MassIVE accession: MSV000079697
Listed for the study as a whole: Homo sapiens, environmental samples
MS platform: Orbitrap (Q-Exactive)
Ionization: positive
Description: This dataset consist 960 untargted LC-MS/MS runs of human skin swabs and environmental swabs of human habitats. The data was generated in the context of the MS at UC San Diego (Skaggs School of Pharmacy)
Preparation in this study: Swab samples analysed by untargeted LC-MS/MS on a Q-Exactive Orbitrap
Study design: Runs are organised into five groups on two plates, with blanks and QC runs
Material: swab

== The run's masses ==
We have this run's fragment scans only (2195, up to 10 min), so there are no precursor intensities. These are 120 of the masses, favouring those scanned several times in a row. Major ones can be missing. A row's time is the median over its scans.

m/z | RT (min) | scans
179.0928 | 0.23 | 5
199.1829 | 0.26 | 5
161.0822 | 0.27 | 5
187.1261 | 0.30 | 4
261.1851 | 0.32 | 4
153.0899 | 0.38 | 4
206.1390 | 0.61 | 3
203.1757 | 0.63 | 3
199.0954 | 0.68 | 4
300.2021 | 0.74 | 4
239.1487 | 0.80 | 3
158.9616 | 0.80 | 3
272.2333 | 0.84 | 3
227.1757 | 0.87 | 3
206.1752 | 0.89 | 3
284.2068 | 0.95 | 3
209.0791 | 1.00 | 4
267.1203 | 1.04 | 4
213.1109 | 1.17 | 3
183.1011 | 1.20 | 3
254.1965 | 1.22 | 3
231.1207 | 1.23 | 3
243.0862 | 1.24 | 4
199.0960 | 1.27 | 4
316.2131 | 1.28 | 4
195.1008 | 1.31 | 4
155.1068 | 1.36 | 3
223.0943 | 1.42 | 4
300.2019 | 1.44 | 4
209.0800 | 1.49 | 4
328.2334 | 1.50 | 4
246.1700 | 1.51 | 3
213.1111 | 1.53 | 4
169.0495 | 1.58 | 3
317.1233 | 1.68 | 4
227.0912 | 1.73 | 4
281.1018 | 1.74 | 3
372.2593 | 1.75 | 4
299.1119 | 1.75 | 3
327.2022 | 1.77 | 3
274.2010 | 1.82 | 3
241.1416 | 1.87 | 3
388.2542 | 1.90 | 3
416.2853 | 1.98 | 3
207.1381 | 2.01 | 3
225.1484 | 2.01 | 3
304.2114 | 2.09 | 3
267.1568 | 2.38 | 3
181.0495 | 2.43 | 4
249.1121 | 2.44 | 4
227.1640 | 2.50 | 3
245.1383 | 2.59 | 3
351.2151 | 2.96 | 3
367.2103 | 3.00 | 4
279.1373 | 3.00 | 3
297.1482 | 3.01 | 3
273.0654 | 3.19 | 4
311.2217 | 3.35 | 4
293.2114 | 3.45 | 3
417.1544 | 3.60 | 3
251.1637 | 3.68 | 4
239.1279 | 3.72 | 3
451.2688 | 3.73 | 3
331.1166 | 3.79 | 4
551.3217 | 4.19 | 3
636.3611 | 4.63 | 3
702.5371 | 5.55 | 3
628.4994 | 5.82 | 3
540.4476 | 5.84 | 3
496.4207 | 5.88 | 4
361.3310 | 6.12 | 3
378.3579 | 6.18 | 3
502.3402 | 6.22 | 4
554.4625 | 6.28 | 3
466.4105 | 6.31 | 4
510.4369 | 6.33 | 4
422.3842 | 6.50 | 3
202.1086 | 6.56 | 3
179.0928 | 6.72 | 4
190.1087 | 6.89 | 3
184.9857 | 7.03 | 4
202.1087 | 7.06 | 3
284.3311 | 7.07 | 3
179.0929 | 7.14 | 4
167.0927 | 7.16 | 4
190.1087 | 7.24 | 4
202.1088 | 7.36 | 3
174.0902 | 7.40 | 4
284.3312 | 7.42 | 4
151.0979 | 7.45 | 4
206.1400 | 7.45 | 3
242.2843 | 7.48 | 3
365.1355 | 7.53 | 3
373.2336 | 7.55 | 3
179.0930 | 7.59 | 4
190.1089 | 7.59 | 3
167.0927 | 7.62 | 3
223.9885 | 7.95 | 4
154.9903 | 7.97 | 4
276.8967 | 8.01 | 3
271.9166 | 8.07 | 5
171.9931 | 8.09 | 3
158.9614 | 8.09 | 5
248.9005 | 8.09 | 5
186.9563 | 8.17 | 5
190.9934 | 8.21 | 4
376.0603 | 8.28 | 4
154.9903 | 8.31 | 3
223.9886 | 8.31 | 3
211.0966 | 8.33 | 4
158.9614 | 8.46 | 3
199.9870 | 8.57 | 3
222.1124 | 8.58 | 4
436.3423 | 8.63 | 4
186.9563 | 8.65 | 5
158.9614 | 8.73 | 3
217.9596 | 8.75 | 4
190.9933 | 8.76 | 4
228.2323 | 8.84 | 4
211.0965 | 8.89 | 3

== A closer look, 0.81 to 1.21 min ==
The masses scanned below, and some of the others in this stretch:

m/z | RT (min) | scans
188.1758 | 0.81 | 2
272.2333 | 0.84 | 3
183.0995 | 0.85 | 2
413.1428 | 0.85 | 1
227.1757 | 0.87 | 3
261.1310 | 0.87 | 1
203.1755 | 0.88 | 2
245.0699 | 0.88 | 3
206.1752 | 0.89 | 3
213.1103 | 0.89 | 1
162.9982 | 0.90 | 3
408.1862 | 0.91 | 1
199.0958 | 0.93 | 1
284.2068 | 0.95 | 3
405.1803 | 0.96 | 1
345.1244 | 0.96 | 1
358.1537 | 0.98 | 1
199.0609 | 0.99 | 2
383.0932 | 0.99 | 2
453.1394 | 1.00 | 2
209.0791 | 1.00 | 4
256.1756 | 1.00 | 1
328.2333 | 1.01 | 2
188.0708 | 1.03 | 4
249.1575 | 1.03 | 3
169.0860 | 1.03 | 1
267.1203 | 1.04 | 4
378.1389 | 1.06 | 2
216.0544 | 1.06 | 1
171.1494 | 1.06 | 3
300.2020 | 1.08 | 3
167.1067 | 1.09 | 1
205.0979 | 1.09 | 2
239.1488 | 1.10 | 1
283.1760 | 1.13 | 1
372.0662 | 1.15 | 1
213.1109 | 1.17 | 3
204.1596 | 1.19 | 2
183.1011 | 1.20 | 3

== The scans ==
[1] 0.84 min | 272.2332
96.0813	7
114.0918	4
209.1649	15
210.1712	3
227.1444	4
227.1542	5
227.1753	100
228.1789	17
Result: Neutral losses: C2H7N to 227.1753. Small ions: 96.0813 C6H10N+. Tentative formulas, best first: C14H30N3O2+ 0.45. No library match.

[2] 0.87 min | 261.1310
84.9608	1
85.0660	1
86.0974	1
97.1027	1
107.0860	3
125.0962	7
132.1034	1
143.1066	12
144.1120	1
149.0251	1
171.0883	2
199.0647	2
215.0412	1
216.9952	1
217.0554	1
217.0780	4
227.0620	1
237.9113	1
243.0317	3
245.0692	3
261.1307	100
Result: Tentatively pentaethylene glycol, OCCOCCOCCOCCOCCO or a related isomer (C10H22O6, [M+Na]+). Another ion of the same compound would help confirm this.
Fragment ions:
- 107.0860 C8H11+
- 125.0962 C8H13O+
- 143.1066 C8H15O2+
- 261.1307 precursor

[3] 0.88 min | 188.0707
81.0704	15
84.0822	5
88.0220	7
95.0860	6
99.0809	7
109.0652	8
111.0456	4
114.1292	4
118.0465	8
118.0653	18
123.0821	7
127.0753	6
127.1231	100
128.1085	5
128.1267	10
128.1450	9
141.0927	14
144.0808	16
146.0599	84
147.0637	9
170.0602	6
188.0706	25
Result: Ion formula C11H10NO2+; adduct and structure open.

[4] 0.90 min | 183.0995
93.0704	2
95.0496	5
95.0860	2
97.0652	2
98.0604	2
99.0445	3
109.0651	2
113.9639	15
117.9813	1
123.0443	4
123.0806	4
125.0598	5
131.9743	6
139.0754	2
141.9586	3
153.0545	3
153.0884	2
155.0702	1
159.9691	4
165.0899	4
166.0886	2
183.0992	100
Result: Neutral losses: H2O to 165.0899, CH2O to 153.0884. Small ions: 125.0598 C7H9O2+, 123.0443 C7H7O2+, 109.0651 C7H9O+. No formula scored well. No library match.

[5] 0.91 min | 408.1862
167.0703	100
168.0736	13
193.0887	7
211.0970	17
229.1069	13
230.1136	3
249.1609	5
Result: Tentatively COc1cc(CC(O)CO)cc(OC)c1OC1OC(CO)C(O)C(O)C1O or a related isomer (C17H26O10, [M+NH4]+).
Fragment ions:
- 167.0703 C9H11O3+
- 211.0970 C11H15O4+
- 229.1069 C11H17O5+

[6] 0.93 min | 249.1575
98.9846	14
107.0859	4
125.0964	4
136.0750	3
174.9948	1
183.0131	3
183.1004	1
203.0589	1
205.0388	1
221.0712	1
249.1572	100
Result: Ion formula C12H22N2NaO2+; adduct and structure open. A better scan would help confirm this.
Fragment ions:
- 107.0859 C8H11+
- 125.0964 C8H13O+
- 136.0750 C8H10NO+
- 249.1572 precursor
Possible structures for C6H11NO [2M+Na]+ (probability):
- N-Formylpiperidine, O=CN1CCCCC1 (0.09)
- 3-(2-methylpropyl)aziridin-2-one, CC(C)CC1NC1=O (0.03)
- not listed (0.88)

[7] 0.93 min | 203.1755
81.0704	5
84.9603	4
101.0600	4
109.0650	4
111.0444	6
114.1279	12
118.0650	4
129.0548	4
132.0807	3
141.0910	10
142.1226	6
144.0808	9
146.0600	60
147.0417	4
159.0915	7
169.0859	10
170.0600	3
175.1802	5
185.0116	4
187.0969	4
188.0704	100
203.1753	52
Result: Small ions: 142.1226 C8H16NO+, 114.1279 C7H16N+, 81.0704 C6H9+. No formula scored well. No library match.

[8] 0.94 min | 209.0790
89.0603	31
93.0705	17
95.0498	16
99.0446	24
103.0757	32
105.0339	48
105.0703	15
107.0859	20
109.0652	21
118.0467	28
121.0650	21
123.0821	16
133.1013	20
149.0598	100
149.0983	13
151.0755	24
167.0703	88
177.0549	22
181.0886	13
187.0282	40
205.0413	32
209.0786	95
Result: Likely formula C9H14O4 ([M+Na]+, ion C9H14NaO4+). A better scan would help confirm this.
Fragment ions:
- 89.0603 C4H9O2+
- 93.0705 C7H9+
- 95.0498 C6H7O+
- 99.0446 C5H7O2+
- 103.0757 C5H11O2+
- 105.0339 C7H5O+
- 105.0703 C8H9+
- 107.0859 C8H11+
- 109.0652 C7H9O+
- 121.0650 C8H9O+
- 149.0598 C9H9O2+
- 151.0755 C9H11O2+
- 167.0703 C9H11O3+
- 209.0786 precursor

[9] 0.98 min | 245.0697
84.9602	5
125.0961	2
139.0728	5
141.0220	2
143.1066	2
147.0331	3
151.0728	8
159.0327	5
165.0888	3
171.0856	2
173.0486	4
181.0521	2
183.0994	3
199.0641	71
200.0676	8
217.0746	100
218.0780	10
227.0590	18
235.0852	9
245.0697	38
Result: Reads as metal adduct ion.

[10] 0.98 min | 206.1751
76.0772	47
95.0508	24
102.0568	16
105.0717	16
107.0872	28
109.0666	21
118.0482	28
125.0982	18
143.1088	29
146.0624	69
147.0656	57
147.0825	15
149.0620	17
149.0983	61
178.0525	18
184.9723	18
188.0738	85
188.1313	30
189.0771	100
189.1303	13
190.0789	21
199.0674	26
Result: Best ion formula, uncertain: C10H24NO3+. Much of the strong signal is not assigned to this ion.

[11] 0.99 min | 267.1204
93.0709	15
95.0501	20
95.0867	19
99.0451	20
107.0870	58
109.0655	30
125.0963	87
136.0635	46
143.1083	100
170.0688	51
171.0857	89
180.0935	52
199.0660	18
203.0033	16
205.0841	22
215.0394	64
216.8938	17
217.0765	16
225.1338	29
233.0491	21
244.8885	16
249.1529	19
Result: Small ions: 125.0963 C8H13O+, 109.0655 C7H9O+. No formula scored well. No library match.

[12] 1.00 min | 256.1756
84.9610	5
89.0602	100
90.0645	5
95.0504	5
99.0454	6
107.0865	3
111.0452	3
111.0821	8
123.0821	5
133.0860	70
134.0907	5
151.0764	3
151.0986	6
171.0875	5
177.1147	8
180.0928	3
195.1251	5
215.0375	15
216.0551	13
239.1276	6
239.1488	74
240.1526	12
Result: Ion formula C10H26NO6+; adduct and structure open. Another ion of the same compound would help confirm this.
Fragment ions:
- 89.0602 C4H9O2+
- 133.0860 C6H13O3+
- 239.1488 C10H23O6+ loss of NH3

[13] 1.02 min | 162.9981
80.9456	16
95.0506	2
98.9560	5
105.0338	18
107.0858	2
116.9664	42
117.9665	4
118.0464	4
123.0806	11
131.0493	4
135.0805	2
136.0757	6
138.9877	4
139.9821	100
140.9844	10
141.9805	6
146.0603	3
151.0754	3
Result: Reads as inorganic or metal-containing ion.

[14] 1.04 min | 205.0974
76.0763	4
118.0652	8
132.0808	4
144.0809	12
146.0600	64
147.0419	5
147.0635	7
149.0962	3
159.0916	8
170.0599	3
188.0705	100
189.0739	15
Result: Neutral formula C11H12N2O2 ([M+H]+); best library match Tryptophan, SMILES NC(Cc1c[nH]c2ccccc12)C(=O)O. Ambiguous: O=C(O)CNCc1c[nH]c2ccccc12 fits too. Compound class: Indoles and derivatives.
Fragment ions:
- 118.0652 C8H8N+ loss of C3H5NO2
- 132.0808 C9H10N+ loss of C2H3NO2
- 144.0809 C10H10N+ loss of CH3NO2
- 146.0600 C9H8NO+ loss of C2H5NO
- 159.0916 C10H11N2+ loss of CH2O2
- 170.0599 C11H8NO+ loss of H2O + NH3
- 188.0705 C11H10NO2+ loss of NH3

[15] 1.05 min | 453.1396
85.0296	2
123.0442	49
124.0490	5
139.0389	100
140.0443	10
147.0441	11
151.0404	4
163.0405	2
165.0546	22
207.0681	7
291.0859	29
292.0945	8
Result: Tentatively Catechin 7-O-glucopyranoside, OCC1OC(Oc2cc(O)c3c(c2)OC(c2ccc(O)c(O)c2)C(O)C3)C(O)C(O)C1O or a related isomer (C21H24O11, [M+H]+). Class: Flavonoids.
Fragment ions:
- 123.0442 C7H7O2+
- 139.0389 C7H7O3+
- 147.0441 C9H7O2+
- 165.0546 C9H9O3+
- 291.0859 C15H15O6+

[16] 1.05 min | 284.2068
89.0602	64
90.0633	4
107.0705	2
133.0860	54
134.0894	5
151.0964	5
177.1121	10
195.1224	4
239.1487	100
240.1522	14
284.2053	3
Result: [M+NH4]+ of C12H26O6; best candidate, uncertain: 3,6,9,12,15-Pentaoxaheptadecan-1-ol, CCOCCOCCOCCOCCOCCO. Class: Organooxygen compounds.
Fragment ions:
- 89.0602 C4H9O2+
- 133.0860 C6H13O3+
- 151.0964 C6H15O4+
- 195.1224 C8H19O5+ loss of C4H11NO
- 239.1487 C10H23O6+ loss of C2H7N
- 284.2053 precursor
Possible structures for C12H26O6 [M+NH4]+ (probability):
- 3,6,9,12,15-Pentaoxaheptadecan-1-ol, CCOCCOCCOCCOCCOCCO (0.55)
- not listed (0.45)

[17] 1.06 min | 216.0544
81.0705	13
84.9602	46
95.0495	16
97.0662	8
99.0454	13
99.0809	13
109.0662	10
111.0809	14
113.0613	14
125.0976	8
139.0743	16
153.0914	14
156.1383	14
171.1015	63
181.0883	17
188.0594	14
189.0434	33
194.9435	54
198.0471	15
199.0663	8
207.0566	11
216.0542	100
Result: Neutral losses: HCN to 189.0434, CO to 188.0594. Small ions: 111.0809 C7H11O+, 99.0809 C6H11O+, 95.0495 C6H7O+, 81.0705 C6H9+. No formula scored well. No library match.

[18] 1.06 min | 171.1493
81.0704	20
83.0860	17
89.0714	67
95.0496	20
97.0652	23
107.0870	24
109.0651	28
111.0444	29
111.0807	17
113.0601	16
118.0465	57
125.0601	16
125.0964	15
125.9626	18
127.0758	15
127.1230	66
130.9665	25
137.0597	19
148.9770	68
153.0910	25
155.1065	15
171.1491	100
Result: Best ion formula, uncertain: C9H19N2O+. A better scan would help confirm this. Much of the strong signal is not assigned to this ion.

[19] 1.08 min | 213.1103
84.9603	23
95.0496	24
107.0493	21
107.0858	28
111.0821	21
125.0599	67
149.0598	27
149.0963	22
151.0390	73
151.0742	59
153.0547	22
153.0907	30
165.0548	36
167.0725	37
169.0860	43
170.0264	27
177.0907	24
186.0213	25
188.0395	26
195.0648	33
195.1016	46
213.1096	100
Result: Best ion formula, uncertain: C9H18NaO4+. The call may need more than this one scan.

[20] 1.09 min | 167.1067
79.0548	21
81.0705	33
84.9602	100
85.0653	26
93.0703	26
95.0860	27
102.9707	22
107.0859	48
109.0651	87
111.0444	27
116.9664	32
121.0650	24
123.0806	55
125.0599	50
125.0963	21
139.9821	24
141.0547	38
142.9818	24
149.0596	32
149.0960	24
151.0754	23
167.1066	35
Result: Likely formula C10H14O2 ([M+H]+, ion C10H15O2+).
Fragment ions:
- 79.0548 C6H7+ loss of C4H8O2
- 81.0705 C6H9+ loss of C4H6O2
- 85.0653 C5H9O+ loss of C5H6O
- 93.0703 C7H9+ loss of C3H6O2
- 95.0860 C7H11+ loss of C3H4O2
- 107.0859 C8H11+ loss of C2H4O2
- 109.0651 C7H9O+ loss of C3H6O
- 111.0444 C6H7O2+ loss of C4H8
- 121.0650 C8H9O+ loss of C2H6O
- 123.0806 C8H11O+ loss of C2H4O
- 125.0599 C7H9O2+ loss of C3H6
- 125.0963 C8H13O+ loss of C2H2O
- 149.0960 C10H13O+ loss of H2O
- 151.0754 C9H11O2+ loss of CH4
- 167.1066 precursor

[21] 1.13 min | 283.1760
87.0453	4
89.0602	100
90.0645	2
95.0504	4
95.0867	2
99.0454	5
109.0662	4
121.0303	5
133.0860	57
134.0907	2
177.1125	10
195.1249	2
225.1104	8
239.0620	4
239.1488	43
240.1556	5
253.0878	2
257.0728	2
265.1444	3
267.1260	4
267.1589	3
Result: [M+H]+ of C12H26O7, probably Hexaethylene glycol, OCCOCCOCCOCCOCCOCCO. Class: Organooxygen compounds.
Fragment ions:
- 89.0602 C4H9O2+ (piece *CCOCCO)
- 133.0860 C6H13O3+ (piece *CCOCCOCCO)
- 177.1125 C8H17O4+ (piece *CCOCCOCCOCCO)
- 239.1488 C10H23O6+ loss of C2H4O
Possible structures for C12H26O7 [M+H]+ (probability):
- Hexaethylene glycol, OCCOCCOCCOCCOCCOCCO (0.89)
- not listed (0.11)

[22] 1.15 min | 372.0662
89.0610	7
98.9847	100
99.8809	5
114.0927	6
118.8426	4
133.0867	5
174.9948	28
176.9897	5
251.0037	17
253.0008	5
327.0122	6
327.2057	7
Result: Small ions: 133.0867 C6H13O3+. Tentative formulas, best first: C15H19NO6PS+ 0.30. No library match.

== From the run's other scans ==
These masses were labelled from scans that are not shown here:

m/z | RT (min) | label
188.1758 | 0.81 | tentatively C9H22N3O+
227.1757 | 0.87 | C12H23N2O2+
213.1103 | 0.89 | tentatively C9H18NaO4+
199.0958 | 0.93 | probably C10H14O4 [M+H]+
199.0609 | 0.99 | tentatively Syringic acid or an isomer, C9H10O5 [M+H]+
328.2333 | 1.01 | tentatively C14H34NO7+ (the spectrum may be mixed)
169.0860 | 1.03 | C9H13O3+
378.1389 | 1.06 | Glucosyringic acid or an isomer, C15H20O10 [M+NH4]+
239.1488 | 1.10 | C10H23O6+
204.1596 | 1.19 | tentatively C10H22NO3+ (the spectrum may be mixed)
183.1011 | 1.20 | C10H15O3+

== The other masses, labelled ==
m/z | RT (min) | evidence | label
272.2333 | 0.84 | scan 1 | unknown
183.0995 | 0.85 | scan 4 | unknown
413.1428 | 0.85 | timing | probably [M+Na]+ of the molecule that gives 408.1862 (tentatively COc1cc(CC(O)CO)cc(OC)c1OC1OC(CO)C(O)C(O)C1O or an isomer)
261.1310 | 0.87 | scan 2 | tentatively pentaethylene glycol or an isomer, C10H22O6 [M+Na]+, usually a lab contaminant
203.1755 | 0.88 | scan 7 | unknown
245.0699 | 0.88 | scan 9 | probably a metal adduct ion
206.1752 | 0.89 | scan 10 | tentatively C10H24NO3+ (the spectrum may be mixed)
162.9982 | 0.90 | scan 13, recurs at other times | probably an inorganic or metal-containing ion (perhaps background, or a peak's tail)
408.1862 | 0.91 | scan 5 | tentatively COc1cc(CC(O)CO)cc(OC)c1OC1OC(CO)C(O)C(O)C1O or an isomer, C17H26O10 [M+NH4]+
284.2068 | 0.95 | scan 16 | tentatively 3,6,9,12,15-Pentaoxaheptadecan-1-ol, C12H26O6 [M+NH4]+, usually a lab contaminant
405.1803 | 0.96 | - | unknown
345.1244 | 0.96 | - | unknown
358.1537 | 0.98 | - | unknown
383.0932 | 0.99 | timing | probably [M+Na]+ of the molecule that gives 378.1389 (Glucosyringic acid or an isomer)
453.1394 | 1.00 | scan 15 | tentatively Catechin 7-O-glucopyranoside or an isomer, C21H24O11 [M+H]+
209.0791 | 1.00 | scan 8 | probably C9H14O4 [M+Na]+
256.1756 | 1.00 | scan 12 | probably C10H26NO6+
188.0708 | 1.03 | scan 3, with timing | probably [M+H-NH3]+ of the molecule that gives 205.0979 (putatively Tryptophan or an isomer)
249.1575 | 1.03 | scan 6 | probably C12H22N2NaO2+
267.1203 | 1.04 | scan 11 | unknown
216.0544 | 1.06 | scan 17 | unknown
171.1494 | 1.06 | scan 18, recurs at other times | tentatively C9H19N2O+ (the spectrum may be mixed) (perhaps background, or a peak's tail)
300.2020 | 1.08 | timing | probably [M+NH4]+ of the molecule that gives 283.1760 (likely Hexaethylene glycol), usually a lab contaminant
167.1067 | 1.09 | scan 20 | probably C10H14O2 [M+H]+
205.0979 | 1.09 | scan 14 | putatively Tryptophan or an isomer, C11H12N2O2 [M+H]+
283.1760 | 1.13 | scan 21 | likely Hexaethylene glycol, C12H26O7 [M+H]+, usually a lab contaminant
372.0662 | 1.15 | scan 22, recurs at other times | unknown (perhaps background, or a peak's tail)
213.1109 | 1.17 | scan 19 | tentatively C9H18NaO4+

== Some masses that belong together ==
- At 0.91 min, 2 masses probably come from one molecule, tentatively COc1cc(CC(O)CO)cc(OC)c1OC1OC(CO)C(O)C(O)C1O or an isomer (C17H26O10): 408.1862 [M+NH4]+ and 413.1428 [M+Na]+.
- At 1.06 min, 2 masses probably come from one molecule, Glucosyringic acid or an isomer (C15H20O10): 378.1389 [M+NH4]+ and 383.0932 [M+Na]+.
- At 1.09 min, 2 masses probably come from one molecule, putatively Tryptophan or an isomer (C11H12N2O2): 205.0979 [M+H]+ and 188.0708 [M+H-NH3]+.
- At 1.13 min, 2 masses probably come from one molecule, likely Hexaethylene glycol (C12H26O7), usually a lab contaminant: 283.1760 [M+H]+ and 300.2020 [M+NH4]+.